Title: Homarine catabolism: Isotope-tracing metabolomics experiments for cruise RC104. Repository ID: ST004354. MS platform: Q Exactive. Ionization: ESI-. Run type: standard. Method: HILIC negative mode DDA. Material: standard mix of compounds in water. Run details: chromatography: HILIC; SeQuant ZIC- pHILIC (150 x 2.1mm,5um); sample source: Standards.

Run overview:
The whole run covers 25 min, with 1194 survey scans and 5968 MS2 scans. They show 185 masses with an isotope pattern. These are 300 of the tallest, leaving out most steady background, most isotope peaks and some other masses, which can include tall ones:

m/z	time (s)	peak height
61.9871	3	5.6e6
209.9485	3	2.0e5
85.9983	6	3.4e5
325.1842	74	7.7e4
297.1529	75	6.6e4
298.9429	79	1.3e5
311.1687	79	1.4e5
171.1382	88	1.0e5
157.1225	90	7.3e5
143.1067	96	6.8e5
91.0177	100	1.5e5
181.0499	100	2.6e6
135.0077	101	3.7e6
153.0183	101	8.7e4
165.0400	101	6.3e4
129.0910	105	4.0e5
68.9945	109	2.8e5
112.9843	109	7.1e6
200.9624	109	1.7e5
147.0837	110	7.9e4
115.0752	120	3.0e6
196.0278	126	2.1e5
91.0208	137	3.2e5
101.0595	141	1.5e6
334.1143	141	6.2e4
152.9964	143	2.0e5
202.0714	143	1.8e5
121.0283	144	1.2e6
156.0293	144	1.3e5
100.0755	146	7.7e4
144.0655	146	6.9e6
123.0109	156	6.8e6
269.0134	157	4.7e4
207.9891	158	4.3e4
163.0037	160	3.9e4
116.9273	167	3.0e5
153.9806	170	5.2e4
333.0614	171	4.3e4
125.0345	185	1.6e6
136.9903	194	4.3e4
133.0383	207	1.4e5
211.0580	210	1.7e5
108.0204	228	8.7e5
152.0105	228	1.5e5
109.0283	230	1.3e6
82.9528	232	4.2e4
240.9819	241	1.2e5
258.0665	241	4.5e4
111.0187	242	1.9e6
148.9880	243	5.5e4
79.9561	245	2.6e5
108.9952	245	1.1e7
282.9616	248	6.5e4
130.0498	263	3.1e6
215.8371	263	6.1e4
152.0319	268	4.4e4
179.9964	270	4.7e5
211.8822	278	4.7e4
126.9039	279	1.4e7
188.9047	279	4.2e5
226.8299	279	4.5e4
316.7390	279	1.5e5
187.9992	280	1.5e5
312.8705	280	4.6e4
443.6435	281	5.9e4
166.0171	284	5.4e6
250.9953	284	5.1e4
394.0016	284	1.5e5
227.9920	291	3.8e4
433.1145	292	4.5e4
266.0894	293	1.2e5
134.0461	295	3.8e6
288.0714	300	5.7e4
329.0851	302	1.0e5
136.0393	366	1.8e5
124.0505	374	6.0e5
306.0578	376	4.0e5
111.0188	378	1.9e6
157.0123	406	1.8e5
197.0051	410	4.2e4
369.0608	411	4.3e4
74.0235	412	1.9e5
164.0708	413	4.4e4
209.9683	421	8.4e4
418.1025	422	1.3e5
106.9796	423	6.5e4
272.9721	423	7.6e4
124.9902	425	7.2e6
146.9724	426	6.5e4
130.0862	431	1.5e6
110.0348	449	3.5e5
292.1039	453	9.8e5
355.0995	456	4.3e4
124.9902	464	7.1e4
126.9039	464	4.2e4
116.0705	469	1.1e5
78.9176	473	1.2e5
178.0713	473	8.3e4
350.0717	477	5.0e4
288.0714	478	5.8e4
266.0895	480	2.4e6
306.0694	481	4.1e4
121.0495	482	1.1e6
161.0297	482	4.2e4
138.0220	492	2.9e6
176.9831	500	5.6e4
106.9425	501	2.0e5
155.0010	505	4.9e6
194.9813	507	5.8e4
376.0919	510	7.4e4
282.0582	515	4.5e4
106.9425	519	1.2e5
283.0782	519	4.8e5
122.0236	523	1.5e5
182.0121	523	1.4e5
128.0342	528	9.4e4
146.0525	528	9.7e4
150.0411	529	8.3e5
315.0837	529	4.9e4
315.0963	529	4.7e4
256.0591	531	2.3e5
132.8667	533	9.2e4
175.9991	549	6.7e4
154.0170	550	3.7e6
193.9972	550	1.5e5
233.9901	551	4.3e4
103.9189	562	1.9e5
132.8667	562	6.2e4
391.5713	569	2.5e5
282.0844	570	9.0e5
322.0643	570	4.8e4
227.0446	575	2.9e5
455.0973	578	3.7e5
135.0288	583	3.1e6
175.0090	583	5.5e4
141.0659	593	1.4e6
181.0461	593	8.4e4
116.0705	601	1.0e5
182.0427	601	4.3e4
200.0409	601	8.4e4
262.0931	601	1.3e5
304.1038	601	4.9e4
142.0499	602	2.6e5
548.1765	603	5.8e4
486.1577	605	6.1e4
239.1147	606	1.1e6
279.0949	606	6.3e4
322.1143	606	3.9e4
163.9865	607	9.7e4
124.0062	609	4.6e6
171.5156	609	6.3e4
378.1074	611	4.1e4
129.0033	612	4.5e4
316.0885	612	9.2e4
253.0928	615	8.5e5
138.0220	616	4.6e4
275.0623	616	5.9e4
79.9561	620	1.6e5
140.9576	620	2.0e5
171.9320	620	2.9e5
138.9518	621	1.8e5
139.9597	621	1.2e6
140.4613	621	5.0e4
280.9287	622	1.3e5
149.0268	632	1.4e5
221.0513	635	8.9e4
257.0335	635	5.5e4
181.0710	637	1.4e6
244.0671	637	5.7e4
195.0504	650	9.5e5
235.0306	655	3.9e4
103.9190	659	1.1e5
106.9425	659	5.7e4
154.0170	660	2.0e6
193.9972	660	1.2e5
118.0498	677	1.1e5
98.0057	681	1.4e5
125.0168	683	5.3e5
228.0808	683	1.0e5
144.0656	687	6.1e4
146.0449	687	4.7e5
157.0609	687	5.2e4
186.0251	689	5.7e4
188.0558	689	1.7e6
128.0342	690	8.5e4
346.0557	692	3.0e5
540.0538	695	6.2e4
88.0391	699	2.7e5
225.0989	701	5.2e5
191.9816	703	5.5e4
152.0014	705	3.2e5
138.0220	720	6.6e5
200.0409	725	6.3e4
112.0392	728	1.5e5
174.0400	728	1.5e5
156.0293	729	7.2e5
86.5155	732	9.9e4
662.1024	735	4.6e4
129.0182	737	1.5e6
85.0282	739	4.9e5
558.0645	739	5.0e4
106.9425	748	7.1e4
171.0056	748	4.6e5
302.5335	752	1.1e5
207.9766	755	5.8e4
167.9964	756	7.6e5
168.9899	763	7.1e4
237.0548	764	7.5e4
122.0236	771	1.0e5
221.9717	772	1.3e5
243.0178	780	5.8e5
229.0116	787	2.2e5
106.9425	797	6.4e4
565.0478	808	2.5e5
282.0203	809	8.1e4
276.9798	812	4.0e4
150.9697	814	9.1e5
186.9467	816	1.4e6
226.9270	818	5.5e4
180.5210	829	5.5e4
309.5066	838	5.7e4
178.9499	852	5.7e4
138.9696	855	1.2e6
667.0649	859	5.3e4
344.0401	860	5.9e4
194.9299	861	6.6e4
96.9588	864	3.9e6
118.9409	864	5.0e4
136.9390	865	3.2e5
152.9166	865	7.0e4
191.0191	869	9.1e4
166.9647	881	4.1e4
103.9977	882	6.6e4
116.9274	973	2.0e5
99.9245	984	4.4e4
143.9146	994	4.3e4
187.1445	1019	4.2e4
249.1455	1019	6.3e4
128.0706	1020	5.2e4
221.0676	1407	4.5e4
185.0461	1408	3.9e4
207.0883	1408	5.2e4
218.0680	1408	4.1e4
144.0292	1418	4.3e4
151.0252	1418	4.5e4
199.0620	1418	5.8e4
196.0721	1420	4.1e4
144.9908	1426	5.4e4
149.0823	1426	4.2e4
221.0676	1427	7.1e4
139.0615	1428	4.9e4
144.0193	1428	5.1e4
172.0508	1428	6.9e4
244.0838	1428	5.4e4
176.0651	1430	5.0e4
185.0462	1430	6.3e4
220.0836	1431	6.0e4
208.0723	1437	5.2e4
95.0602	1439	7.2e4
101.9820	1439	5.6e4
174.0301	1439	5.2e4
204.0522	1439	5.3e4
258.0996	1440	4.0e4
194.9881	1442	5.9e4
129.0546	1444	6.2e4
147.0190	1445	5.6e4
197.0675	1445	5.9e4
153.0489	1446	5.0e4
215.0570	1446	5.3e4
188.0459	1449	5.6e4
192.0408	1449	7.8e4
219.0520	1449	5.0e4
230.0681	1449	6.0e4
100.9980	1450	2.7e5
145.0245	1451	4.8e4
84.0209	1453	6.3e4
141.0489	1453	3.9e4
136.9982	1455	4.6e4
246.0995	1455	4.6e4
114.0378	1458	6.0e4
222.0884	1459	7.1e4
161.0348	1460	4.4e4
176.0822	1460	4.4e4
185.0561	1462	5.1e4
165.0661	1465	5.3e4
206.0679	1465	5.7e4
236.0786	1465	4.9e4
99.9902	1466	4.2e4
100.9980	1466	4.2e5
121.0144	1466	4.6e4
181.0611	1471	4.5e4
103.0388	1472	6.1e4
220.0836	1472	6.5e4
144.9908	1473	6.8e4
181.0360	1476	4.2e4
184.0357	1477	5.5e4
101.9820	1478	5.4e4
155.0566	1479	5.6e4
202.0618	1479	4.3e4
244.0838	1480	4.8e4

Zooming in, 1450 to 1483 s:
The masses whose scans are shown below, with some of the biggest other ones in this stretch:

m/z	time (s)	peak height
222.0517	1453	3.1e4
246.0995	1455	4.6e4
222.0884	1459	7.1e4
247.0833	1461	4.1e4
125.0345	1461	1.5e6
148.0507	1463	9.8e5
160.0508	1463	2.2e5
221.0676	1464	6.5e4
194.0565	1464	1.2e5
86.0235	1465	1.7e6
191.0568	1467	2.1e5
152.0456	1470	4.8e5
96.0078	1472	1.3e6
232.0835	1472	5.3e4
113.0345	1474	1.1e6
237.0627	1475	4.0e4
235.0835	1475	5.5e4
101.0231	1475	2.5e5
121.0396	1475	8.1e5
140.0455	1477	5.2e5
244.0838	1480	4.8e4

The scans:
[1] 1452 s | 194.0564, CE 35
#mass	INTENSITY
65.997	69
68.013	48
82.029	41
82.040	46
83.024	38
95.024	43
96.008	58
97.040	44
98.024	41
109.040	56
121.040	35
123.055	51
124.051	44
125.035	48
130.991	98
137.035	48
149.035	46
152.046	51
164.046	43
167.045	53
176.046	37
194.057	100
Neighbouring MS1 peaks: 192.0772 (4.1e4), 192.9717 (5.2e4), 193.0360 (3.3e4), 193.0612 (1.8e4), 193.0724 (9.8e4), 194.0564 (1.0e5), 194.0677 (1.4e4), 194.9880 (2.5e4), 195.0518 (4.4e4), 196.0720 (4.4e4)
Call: By mass alone: 125.035 C5H5N2O2-, 124.051 C5H6N3O-, 123.055 C6H7N2O-, 109.040 C5H5N2O-, 98.024 C4H4NO2-, 97.040 C4H5N2O-, 96.008 C4H2NO2-, 95.024 C4H3N2O-, 83.024 C3H3N2O-, 82.040 C3H4N3-, 82.029 C4H4NO-, 68.013 C3H2NO-.

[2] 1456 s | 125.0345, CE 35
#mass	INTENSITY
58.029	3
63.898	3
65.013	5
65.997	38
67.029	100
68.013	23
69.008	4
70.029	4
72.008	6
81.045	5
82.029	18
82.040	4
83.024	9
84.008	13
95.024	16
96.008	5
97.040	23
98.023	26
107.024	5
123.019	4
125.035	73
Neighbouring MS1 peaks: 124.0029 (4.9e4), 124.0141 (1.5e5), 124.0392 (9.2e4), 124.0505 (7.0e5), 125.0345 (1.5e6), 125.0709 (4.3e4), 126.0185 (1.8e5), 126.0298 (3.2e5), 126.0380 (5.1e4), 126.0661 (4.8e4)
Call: Precursor loses HCN to 98.023, CO to 97.040, CH2O to 95.024, HNCO to 82.029. By mass alone: 98.023 C4H4NO2-, 97.040 C4H5N2O-, 96.008 C4H2NO2-, 95.024 C4H3N2O-, 84.008 C3H2NO2-, 83.024 C3H3N2O-, 82.029 C4H4NO-, 81.045 C4H5N2-, 72.008 C2H2NO2-, 68.013 C3H2NO-, 67.029 C3H3N2-.

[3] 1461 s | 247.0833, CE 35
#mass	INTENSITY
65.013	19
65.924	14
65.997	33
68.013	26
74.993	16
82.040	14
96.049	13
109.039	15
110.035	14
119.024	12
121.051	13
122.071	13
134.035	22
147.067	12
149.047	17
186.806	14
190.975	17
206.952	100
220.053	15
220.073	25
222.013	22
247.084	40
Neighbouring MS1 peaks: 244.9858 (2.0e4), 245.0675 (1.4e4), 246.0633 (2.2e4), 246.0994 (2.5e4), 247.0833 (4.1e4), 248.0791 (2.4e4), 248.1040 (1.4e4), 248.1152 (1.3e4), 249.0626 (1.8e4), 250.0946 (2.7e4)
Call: By mass alone: 122.071 C6H8N3-, 121.051 C5H5N4-, 110.035 C4H4N3O-, 109.039 C5H5N2O-, 82.040 C3H4N3-, 68.013 C3H2NO-.

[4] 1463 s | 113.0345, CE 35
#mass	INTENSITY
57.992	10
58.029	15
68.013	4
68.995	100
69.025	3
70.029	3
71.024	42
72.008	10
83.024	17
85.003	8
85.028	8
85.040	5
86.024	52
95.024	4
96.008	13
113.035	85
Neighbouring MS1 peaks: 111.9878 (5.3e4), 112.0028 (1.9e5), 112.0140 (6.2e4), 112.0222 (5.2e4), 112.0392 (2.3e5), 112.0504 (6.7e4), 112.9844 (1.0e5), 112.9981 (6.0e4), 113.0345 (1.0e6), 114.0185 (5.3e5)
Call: Precursor loses NH3 to 96.008, HCN to 86.024, CH2O to 83.024, C2H2O to 71.024. By mass alone: 96.008 C4H2NO2-, 86.024 C3H4NO2-, 85.040 C3H5N2O-, 85.028 C4H5O2-, 83.024 C3H3N2O-, 72.008 C2H2NO2-, 71.024 C2H3N2O-, 58.029 C2H4NO-.

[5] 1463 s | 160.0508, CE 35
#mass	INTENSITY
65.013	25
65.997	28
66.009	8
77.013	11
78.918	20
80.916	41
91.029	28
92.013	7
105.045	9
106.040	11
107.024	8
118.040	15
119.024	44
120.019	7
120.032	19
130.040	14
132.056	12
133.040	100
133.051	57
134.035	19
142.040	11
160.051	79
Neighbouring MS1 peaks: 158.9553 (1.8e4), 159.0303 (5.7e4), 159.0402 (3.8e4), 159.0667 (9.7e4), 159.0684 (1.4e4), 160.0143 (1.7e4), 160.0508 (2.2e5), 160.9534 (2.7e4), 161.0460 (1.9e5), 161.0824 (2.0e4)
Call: Precursor loses CH2O to 130.040, C2H2O to 118.040. By mass alone: 132.056 C7H6N3-, 130.040 C7H4N3-, 118.040 C6H4N3-, 106.040 C5H4N3-, 105.045 C6H5N2-, 91.029 C5H3N2-.

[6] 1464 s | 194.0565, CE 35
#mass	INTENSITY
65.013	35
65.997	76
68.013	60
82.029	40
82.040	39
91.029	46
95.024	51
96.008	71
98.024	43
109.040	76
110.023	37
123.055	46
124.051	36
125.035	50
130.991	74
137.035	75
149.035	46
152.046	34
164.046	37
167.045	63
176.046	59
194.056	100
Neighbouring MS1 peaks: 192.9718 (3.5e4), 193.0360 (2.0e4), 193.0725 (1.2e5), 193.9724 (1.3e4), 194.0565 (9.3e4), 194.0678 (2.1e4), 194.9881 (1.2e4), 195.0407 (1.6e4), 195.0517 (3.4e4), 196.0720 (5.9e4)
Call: Precursor loses C5H7NO3 to 65.013. Ranked ion formulas (unconfirmed): C8H8N3O3-, score 0.69. If C8H8N3O3-: assigned product ions: 167.045 C7H7N2O3-, 164.046 C7H6N3O2-, 152.046 C6H6N3O2-, 137.035 C6H5N2O2-, 125.035 C5H5N2O2-, 124.051 C5H6N3O-, 123.055 C6H7N2O-, 110.023 C5H4NO2-, 109.040 C5H5N2O-, 98.024 C4H4NO2-, 96.008 C4H2NO2-, 95.024 C4H3N2O-, 91.029 C5H3N2-, 82.040 C3H4N3-, 82.029 C4H4NO-, 68.013 C3H2NO-, 65.997 C3NO-, 65.013 C3HN2-.

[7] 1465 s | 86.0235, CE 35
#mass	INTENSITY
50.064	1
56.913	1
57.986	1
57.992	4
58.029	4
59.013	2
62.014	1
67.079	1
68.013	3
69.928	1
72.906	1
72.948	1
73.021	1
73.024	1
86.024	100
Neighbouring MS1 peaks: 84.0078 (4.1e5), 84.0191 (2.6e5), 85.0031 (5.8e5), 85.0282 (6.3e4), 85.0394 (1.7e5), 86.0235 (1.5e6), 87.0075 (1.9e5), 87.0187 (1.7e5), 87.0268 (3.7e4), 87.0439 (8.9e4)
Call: Precursor loses H2O to 68.013, HCN to 59.013, CO to 58.029, C2H4 to 57.992. By mass alone: 68.013 C3H2NO-, 59.013 C2H3O2-, 58.029 C2H4NO-.

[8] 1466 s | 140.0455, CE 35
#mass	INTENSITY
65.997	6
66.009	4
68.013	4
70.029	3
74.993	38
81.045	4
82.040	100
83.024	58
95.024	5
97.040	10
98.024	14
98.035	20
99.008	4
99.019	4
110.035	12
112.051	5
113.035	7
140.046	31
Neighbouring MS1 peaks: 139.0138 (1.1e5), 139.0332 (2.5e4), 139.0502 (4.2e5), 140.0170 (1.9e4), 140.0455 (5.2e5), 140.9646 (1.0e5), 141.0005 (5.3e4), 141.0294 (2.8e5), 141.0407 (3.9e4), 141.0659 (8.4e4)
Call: Precursor loses C2H2O to 98.035, HNCO to 97.040. By mass alone: 113.035 C4H5N2O2-, 112.051 C4H6N3O-, 110.035 C4H4N3O-, 98.035 C3H4N3O-, 98.024 C4H4NO2-, 97.040 C4H5N2O-, 95.024 C4H3N2O-, 83.024 C3H3N2O-, 82.040 C3H4N3-.

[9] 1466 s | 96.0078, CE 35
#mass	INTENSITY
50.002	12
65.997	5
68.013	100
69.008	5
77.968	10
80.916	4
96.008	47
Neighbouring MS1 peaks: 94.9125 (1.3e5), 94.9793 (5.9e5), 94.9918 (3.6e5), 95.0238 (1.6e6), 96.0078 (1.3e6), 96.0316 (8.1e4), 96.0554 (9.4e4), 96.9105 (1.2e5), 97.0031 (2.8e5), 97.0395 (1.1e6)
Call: Precursor loses CO to 68.013, CH2O2 to 50.002. By mass alone: 68.013 C3H2NO-.

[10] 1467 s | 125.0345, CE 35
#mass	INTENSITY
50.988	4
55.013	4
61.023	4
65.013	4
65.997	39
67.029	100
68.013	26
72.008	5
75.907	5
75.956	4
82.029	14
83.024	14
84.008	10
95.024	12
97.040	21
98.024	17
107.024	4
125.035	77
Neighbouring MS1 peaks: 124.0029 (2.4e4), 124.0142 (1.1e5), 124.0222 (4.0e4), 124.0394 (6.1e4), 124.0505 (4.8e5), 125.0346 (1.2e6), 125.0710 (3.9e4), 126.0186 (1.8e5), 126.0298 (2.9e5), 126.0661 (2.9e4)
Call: Precursor loses HCN to 98.024, CO to 97.040, C2H2O to 83.024, HNCO to 82.029. By mass alone: 98.024 C4H4NO2-, 97.040 C4H5N2O-, 95.024 C4H3N2O-, 84.008 C3H2NO2-, 83.024 C3H3N2O-, 82.029 C4H4NO-, 68.013 C3H2NO-, 67.029 C3H3N2-.

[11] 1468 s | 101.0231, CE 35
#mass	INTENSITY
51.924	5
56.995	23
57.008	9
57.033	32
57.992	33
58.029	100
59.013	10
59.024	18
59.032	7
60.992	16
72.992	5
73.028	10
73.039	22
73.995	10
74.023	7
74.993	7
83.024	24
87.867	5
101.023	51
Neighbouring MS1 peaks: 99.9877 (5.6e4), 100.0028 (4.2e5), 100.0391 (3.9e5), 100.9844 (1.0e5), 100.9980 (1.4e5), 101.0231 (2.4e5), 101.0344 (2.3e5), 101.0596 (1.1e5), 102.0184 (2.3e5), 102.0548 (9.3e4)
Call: The ion is C4H5O3-. The spectrum may be mixed.

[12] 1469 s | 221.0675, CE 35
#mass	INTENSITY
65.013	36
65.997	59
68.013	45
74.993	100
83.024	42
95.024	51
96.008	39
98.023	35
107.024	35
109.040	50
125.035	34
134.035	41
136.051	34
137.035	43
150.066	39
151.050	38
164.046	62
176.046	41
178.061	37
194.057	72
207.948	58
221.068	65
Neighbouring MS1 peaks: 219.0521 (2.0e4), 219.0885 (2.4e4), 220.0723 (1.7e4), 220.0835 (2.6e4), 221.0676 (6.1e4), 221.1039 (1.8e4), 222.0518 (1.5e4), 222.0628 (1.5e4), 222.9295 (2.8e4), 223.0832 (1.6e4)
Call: By mass alone: 125.035 C5H5N2O2-, 109.040 C5H5N2O-, 98.023 C4H4NO2-, 96.008 C4H2NO2-, 95.024 C4H3N2O-, 83.024 C3H3N2O-, 68.013 C3H2NO-.

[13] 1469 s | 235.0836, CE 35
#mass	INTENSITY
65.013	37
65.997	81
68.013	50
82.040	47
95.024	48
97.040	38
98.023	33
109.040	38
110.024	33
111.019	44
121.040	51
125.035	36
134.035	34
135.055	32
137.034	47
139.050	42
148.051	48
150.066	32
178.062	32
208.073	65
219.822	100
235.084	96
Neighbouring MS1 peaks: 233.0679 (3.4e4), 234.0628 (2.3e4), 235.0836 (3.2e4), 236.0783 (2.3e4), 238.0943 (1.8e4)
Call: By mass alone: 139.050 C6H7N2O2-, 125.035 C5H5N2O2-, 111.019 C4H3N2O2-, 110.024 C5H4NO2-, 109.040 C5H5N2O-, 98.023 C4H4NO2-, 97.040 C4H5N2O-, 95.024 C4H3N2O-, 82.040 C3H4N3-, 68.013 C3H2NO-.

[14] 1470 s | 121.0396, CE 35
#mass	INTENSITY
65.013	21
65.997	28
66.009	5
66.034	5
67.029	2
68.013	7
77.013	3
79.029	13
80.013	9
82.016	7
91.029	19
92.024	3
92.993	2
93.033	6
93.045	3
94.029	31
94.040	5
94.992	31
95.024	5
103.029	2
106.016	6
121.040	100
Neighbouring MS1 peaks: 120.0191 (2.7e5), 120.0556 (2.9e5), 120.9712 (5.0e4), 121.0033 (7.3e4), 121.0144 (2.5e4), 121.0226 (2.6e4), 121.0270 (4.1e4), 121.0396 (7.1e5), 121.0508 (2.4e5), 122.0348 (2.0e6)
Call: Precursor loses HCN to 94.029, CO to 93.045, CH2O to 91.029, C2H2O to 79.029. By mass alone: 95.024 C4H3N2O-, 94.029 C5H4NO-, 93.045 C5H5N2-, 93.033 C6H5O-, 92.024 C4H2N3-, 91.029 C5H3N2-, 80.013 C4H2NO-, 79.029 C4H3N2-, 68.013 C3H2NO-, 67.029 C3H3N2-, 66.034 C4H4N-. Possible markers: 93.033 (phenolate).

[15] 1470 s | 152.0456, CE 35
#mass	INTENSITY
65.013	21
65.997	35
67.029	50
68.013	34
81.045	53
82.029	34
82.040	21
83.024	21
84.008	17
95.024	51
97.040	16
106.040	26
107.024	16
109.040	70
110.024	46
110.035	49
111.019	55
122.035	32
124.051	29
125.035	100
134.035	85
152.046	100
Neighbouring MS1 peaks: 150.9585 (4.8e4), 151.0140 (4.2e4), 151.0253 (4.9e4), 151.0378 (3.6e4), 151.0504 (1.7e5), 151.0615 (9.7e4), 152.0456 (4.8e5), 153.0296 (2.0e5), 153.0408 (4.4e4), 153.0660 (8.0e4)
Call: Ion formula probably C6H6N3O2-.
Peak assignments: 65.013: C3HN2- (C3H5NO2 lost) | 65.997: C3NO- (C3H6N2O lost) | 67.029: C3H3N2- (C3H3NO2 lost) | 68.013: C3H2NO- (C3H4N2O lost) | 81.045: C4H5N2- (C2HNO2 lost) | 82.029: C4H4NO- (C2H2N2O lost) | 82.040: C3H4N3- (C3H2O2 lost) | 83.024: C3H3N2O- (C3H3NO lost) | 84.008: C3H2NO2- (C3H4N2 lost) | 95.024: C4H3N2O- (C2H3NO lost) | 97.040: C4H5N2O- (C2HNO lost) | 106.040: C5H4N3- (CH2O2 lost) | 107.024: C5H3N2O- (CH3NO lost) | 109.040: C5H5N2O- (HNCO lost) | 110.024: C5H4NO2- (CH2N2 lost) | 110.035: C4H4N3O- (C2H2O lost) | 111.019: C4H3N2O2- (C2H3N lost) | 122.035: C5H4N3O- (CH2O lost) | 124.051: C5H6N3O- (CO lost) | 125.035: C5H5N2O2- (HCN lost) | 134.035: C6H4N3O- (H2O lost) | 152.046: C6H6N3O2- (precursor)

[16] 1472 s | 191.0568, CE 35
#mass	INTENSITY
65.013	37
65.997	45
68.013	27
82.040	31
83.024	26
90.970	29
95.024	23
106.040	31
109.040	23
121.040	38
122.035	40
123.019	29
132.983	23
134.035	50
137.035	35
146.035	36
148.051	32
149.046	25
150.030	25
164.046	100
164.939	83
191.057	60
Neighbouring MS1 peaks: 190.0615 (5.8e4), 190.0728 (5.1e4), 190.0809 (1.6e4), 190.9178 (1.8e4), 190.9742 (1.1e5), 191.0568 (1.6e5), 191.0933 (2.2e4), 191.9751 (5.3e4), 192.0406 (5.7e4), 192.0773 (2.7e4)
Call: Ion formula probably C7H11O6-. This scan alone may not settle the call.

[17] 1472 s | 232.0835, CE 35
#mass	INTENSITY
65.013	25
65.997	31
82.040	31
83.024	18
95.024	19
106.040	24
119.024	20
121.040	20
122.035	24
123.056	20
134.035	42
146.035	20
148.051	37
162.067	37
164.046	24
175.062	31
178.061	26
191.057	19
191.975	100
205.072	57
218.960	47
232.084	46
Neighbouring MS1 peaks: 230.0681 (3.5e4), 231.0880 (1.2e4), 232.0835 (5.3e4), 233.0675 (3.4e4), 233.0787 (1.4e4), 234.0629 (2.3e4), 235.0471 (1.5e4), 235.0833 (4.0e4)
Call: Ion formula probably C10H10N5O2-. This scan alone may not settle the call.
Peak assignments: 65.013: C3HN2- | 65.997: C3NO- | 82.040: C3H4N3- | 83.024: C3H3N2O- | 95.024: C4H3N2O- | 106.040: C5H4N3- | 121.040: C6H5N2O- | 122.035: C5H4N3O- | 123.056: C6H7N2O- | 134.035: C6H4N3O- (C4H6N2O lost) | 146.035: C7H4N3O- (C3H6N2O lost) | 148.051: C7H6N3O- (C3H4N2O lost) | 164.046: C7H6N3O2- (C3H4N2 lost) | 232.084: C10H10N5O2- (precursor)

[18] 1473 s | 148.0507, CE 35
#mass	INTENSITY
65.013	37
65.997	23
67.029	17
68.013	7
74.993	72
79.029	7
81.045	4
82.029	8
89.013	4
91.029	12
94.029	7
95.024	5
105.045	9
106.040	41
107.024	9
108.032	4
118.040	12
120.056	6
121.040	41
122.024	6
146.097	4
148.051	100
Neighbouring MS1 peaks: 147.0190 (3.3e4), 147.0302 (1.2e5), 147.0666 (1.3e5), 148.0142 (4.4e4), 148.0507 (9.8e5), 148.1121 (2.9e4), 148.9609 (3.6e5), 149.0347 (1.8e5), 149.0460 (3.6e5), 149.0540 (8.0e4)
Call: Precursor loses HCN to 121.040, CH2O to 118.040, C2H2O to 106.040, HNCO to 105.045. By mass alone: 120.056 C6H6N3-, 118.040 C6H4N3-, 106.040 C5H4N3-, 105.045 C6H5N2-, 95.024 C4H3N2O-, 94.029 C5H4NO-, 91.029 C5H3N2-, 81.045 C4H5N2-, 79.029 C4H3N2-, 68.013 C3H2NO-, 67.029 C3H3N2-.

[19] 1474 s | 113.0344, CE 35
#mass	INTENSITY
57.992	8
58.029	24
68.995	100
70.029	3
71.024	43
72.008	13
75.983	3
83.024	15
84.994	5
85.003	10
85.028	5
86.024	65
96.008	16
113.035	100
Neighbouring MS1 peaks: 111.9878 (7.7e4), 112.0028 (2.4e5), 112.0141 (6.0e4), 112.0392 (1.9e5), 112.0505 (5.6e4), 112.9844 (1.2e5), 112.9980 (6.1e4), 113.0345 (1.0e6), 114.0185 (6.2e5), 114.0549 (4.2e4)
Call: Precursor loses NH3 to 96.008, HCN to 86.024, CH2O to 83.024, C2H2O to 71.024. By mass alone: 96.008 C4H2NO2-, 86.024 C3H4NO2-, 85.028 C4H5O2-, 83.024 C3H3N2O-, 72.008 C2H2NO2-, 71.024 C2H3N2O-, 58.029 C2H4NO-.

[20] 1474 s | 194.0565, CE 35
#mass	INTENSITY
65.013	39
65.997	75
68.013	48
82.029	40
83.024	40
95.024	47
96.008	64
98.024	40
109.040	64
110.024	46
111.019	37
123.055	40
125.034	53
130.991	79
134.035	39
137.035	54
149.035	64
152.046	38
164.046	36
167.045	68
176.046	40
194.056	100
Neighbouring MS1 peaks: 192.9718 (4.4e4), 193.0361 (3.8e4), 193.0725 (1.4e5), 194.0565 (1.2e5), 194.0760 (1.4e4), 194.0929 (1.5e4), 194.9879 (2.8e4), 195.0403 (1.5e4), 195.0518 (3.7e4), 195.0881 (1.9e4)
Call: Precursor loses C2H4O2 to 134.035, C5H7NO3 to 65.013. By mass alone: 125.034 C5H5N2O2-, 123.055 C6H7N2O-, 111.019 C4H3N2O2-, 110.024 C5H4NO2-, 109.040 C5H5N2O-, 98.024 C4H4NO2-, 96.008 C4H2NO2-, 95.024 C4H3N2O-, 83.024 C3H3N2O-, 82.029 C4H4NO-, 68.013 C3H2NO-.

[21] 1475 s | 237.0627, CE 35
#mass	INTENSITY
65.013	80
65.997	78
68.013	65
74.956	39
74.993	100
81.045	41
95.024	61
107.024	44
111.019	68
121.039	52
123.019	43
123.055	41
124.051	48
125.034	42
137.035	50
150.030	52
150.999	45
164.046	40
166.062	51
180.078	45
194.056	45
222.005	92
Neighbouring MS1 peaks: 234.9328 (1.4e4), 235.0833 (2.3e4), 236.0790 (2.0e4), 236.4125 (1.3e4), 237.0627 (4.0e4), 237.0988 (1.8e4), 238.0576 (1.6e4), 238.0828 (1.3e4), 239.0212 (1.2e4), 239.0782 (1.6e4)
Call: Ion formula probably C9H9N4O4-.
Peak assignments: 65.013: C3HN2- | 65.997: C3NO- | 68.013: C3H2NO- | 81.045: C4H5N2- | 95.024: C4H3N2O- | 107.024: C5H3N2O- | 111.019: C4H3N2O2- | 121.039: C6H5N2O- | 123.019: C5H3N2O2- | 123.055: C6H7N2O- | 124.051: C5H6N3O- | 125.034: C5H5N2O2- | 137.035: C6H5N2O2- | 150.030: C6H4N3O2- (C3H5NO2 lost)

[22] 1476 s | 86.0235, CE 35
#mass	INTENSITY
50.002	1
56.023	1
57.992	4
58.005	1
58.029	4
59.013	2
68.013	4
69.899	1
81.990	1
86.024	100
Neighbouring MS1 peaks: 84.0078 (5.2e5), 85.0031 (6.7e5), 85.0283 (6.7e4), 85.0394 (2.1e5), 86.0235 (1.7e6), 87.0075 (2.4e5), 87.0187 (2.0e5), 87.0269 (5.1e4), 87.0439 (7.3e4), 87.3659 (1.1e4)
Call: Precursor loses H2O to 68.013, HCN to 59.013, CO to 58.029, C2H4 to 57.992. By mass alone: 68.013 C3H2NO-, 59.013 C2H3O2-, 58.029 C2H4NO-.

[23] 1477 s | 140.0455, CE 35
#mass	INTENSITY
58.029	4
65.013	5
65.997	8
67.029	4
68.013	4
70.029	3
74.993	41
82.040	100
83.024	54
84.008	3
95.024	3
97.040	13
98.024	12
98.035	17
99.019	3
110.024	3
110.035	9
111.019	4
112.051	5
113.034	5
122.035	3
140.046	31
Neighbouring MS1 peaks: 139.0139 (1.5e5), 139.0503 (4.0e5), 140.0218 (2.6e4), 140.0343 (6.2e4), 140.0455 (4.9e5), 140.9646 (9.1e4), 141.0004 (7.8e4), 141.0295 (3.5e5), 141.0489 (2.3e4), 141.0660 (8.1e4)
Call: Precursor loses C2H2O to 98.035, HNCO to 97.040. By mass alone: 110.035 C4H4N3O-, 98.035 C3H4N3O-, 98.024 C4H4NO2-, 97.040 C4H5N2O-, 83.024 C3H3N2O-, 82.040 C3H4N3-.

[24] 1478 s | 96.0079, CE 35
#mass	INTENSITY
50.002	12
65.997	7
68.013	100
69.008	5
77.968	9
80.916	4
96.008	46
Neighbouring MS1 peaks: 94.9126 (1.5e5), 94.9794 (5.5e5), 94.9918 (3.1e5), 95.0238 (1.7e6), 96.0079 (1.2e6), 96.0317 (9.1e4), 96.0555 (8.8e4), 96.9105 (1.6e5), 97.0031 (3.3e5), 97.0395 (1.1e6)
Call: Precursor loses CO to 68.013, CH2O2 to 50.002. By mass alone: 68.013 C3H2NO-.

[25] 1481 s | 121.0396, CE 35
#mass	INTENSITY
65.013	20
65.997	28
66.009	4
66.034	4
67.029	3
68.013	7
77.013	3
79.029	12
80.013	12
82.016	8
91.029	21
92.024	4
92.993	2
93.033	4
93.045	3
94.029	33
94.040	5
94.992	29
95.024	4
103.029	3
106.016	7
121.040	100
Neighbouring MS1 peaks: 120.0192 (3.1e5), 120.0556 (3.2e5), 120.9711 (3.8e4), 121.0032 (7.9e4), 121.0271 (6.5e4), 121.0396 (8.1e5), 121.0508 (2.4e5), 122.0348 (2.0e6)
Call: Precursor loses HCN to 94.029, CH2O to 91.029, C2H2O to 79.029. By mass alone: 95.024 C4H3N2O-, 94.029 C5H4NO-, 93.045 C5H5N2-, 93.033 C6H5O-, 92.024 C4H2N3-, 91.029 C5H3N2-, 80.013 C4H2NO-, 79.029 C4H3N2-, 68.013 C3H2NO-, 67.029 C3H3N2-, 66.034 C4H4N-.

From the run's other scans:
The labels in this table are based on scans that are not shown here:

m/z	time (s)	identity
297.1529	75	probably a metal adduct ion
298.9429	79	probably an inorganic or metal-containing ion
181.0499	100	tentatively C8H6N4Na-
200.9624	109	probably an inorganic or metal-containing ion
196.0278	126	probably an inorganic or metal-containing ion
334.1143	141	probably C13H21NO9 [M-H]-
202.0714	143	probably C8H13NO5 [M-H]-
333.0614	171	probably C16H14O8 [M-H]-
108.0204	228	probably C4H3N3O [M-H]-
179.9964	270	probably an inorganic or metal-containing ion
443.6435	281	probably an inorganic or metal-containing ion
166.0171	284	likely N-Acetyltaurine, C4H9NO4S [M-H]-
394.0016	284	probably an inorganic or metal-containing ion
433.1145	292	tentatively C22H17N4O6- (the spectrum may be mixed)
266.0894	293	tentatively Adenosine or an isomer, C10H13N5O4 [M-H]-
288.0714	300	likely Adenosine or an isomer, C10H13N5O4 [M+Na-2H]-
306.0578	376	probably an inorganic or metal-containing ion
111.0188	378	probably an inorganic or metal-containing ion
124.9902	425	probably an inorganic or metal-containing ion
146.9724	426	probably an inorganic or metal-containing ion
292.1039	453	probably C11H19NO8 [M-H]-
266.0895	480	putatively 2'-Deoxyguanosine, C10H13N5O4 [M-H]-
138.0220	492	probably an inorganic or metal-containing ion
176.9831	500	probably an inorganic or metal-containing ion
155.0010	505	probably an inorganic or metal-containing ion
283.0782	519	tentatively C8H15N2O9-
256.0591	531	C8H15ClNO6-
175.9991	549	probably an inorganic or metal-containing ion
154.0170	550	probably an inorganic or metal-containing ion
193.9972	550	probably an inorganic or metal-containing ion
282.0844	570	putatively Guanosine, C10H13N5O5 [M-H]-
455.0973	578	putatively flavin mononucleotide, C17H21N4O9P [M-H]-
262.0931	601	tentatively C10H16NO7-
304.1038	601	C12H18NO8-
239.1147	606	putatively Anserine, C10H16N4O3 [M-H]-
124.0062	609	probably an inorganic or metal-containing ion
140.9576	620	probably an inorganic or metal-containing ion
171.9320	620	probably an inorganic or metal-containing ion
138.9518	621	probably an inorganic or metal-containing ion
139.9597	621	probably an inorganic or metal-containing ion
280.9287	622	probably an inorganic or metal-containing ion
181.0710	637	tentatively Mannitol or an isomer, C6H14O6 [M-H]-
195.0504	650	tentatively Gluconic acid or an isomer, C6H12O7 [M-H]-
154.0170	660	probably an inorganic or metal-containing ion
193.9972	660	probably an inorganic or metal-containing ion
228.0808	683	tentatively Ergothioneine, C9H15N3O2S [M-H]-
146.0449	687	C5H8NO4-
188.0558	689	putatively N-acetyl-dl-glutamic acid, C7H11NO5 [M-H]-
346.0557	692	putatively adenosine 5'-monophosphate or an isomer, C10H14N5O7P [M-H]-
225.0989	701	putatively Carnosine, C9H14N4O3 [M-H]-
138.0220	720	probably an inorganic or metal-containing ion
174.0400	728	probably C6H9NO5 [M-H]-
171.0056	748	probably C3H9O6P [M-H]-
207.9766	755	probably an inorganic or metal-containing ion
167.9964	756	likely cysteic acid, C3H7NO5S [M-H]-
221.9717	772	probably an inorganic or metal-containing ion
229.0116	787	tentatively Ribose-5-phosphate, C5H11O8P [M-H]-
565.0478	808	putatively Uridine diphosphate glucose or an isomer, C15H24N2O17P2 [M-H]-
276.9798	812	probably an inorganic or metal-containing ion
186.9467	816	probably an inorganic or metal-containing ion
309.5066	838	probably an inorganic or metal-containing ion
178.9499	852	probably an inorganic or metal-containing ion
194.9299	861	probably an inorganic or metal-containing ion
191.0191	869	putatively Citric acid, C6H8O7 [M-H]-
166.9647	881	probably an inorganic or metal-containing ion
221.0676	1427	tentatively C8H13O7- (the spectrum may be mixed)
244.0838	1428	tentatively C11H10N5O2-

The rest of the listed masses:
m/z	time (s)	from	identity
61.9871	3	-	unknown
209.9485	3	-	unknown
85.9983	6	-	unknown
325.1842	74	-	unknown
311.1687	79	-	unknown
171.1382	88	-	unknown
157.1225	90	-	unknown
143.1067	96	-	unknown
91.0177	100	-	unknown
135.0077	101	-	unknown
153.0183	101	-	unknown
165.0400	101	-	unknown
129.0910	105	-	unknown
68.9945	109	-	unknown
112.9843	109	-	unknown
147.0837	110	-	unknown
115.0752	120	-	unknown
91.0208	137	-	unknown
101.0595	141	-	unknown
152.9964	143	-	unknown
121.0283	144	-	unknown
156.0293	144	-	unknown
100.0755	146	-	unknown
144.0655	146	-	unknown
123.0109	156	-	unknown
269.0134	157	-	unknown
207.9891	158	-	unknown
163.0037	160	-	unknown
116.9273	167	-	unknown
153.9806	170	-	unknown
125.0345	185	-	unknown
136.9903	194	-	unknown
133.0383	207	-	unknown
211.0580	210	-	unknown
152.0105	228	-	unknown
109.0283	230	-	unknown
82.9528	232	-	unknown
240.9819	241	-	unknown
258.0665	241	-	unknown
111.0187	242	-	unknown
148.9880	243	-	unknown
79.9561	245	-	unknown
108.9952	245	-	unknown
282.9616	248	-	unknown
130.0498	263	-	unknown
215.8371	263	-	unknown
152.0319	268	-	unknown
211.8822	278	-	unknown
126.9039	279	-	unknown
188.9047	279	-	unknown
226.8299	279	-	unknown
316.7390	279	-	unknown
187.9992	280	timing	probably [M+Na-2H]- of the molecule that gives 166.0171 (likely N-Acetyltaurine)
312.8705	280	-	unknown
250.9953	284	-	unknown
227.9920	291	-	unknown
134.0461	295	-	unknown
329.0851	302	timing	probably [M+NO3]- of the molecule that gives 288.0714 (likely Adenosine or an isomer)
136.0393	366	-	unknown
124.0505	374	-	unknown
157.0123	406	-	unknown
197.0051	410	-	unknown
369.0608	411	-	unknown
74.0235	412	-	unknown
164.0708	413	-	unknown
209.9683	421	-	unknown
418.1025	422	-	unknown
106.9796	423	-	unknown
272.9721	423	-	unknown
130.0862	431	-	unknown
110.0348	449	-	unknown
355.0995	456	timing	probably [M+NO3]- of the molecule that gives 292.1039 (C11H19NO8)
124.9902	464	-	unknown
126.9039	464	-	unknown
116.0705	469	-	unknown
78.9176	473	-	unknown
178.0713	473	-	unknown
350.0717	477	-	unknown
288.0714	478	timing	probably [M+Na-2H]- of the molecule that gives 266.0895 (putatively 2'-Deoxyguanosine)
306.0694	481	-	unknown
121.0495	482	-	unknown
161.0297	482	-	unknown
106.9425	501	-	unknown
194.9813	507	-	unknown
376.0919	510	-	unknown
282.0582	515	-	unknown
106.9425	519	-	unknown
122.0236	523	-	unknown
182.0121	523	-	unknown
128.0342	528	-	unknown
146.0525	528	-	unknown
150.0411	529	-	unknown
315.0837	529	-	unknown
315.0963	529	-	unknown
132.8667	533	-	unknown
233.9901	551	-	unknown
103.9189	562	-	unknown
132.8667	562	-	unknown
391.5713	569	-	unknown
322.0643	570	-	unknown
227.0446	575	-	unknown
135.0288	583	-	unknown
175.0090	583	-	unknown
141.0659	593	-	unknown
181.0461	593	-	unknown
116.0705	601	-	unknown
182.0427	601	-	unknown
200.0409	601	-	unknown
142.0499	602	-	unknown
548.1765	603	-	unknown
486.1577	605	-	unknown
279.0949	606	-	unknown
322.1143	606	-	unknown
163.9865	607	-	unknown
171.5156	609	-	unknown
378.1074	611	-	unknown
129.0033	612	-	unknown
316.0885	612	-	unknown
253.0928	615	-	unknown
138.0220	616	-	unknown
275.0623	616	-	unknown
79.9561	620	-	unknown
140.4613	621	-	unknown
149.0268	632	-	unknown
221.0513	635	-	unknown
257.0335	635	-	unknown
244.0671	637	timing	probably [M+NO3]- of the molecule that gives 181.0710 (tentatively Mannitol or an isomer)
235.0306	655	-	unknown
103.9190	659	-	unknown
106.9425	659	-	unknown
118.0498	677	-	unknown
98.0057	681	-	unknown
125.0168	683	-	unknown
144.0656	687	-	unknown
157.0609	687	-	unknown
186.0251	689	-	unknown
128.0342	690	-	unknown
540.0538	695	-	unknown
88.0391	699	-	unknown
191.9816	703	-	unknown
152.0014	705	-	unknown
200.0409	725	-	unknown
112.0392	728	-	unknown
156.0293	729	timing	probably [M-H-H2O]- of the molecule that gives 174.0400 (C6H9NO5)
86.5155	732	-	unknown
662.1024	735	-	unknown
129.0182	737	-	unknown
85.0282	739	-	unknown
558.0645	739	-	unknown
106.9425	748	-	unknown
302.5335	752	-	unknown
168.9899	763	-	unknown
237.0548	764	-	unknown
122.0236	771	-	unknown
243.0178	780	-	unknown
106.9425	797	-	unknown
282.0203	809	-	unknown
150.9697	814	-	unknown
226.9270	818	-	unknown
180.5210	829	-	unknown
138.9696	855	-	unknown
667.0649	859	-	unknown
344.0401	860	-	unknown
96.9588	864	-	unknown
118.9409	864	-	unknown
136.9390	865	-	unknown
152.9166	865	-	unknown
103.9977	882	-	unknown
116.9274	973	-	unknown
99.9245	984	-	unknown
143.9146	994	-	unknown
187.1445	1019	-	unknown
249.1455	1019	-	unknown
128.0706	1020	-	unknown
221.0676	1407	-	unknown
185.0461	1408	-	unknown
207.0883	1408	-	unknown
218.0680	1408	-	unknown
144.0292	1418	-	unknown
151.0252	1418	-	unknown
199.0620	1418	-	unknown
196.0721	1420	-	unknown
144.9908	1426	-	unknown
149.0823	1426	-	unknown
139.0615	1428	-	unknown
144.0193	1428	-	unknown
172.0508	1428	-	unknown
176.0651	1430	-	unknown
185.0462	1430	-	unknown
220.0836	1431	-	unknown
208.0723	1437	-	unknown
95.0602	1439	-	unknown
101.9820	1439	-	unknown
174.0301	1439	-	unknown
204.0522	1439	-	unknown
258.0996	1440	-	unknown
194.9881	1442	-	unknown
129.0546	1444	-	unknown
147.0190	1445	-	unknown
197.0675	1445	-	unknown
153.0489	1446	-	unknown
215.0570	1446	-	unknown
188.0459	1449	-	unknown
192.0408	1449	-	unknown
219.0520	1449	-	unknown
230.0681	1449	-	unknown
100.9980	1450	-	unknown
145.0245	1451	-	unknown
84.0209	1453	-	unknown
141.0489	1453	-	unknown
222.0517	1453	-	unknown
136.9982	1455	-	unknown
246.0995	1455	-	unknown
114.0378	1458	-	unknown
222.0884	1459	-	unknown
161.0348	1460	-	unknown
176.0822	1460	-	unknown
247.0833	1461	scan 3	unknown
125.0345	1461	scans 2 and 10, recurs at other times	unknown (perhaps background, or a peak's tail)
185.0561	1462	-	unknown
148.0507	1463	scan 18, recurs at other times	unknown (perhaps background, or a peak's tail)
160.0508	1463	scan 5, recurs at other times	unknown (perhaps background, or a peak's tail)
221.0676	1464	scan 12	unknown
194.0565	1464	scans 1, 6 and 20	unknown
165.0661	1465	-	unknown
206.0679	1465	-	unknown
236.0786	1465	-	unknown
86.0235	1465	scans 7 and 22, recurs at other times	unknown (perhaps background, or a peak's tail)
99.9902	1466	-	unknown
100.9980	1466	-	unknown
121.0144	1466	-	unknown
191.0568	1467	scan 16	tentatively C7H11O6-
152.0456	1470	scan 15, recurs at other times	tentatively C6H6N3O2- (perhaps background, or a peak's tail)
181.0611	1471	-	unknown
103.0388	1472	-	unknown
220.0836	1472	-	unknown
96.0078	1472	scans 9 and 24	unknown
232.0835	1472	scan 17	tentatively C10H10N5O2-
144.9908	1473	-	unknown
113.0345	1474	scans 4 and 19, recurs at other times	unknown (perhaps background, or a peak's tail)
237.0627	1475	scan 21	tentatively C9H9N4O4-
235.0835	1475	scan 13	unknown
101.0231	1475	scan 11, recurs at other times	probably C4H5O3- (the spectrum may be mixed) (perhaps background, or a peak's tail)
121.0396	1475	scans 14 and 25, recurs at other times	unknown (perhaps background, or a peak's tail)
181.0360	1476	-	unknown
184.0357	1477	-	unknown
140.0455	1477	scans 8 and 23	unknown
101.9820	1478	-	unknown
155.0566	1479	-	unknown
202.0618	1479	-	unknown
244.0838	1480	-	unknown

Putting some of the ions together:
- At 284 s, 2 masses probably come from one molecule, likely N-Acetyltaurine (C4H9NO4S): 166.0171 [M-H]- and 187.9992 [M+Na-2H]-.
- At 300 s, 2 masses probably come from one molecule, likely Adenosine or an isomer (C10H13N5O4): 288.0714 [M+Na-2H]- and 329.0851 [M+NO3]-.
- At 453 s, 2 masses probably come from one molecule, C11H19NO8: 292.1039 [M-H]- and 355.0995 [M+NO3]-.
- At 480 s, 2 masses probably come from one molecule, putatively 2'-Deoxyguanosine (C10H13N5O4): 266.0895 [M-H]- and 288.0714 [M+Na-2H]-.
- At 637 s, 2 masses probably come from one molecule, tentatively Mannitol or an isomer (C6H14O6): 181.0710 [M-H]- and 244.0671 [M+NO3]-.
- At 728 s, 2 masses probably come from one molecule, C6H9NO5: 174.0400 [M-H]- and 156.0293 [M-H-H2O]-.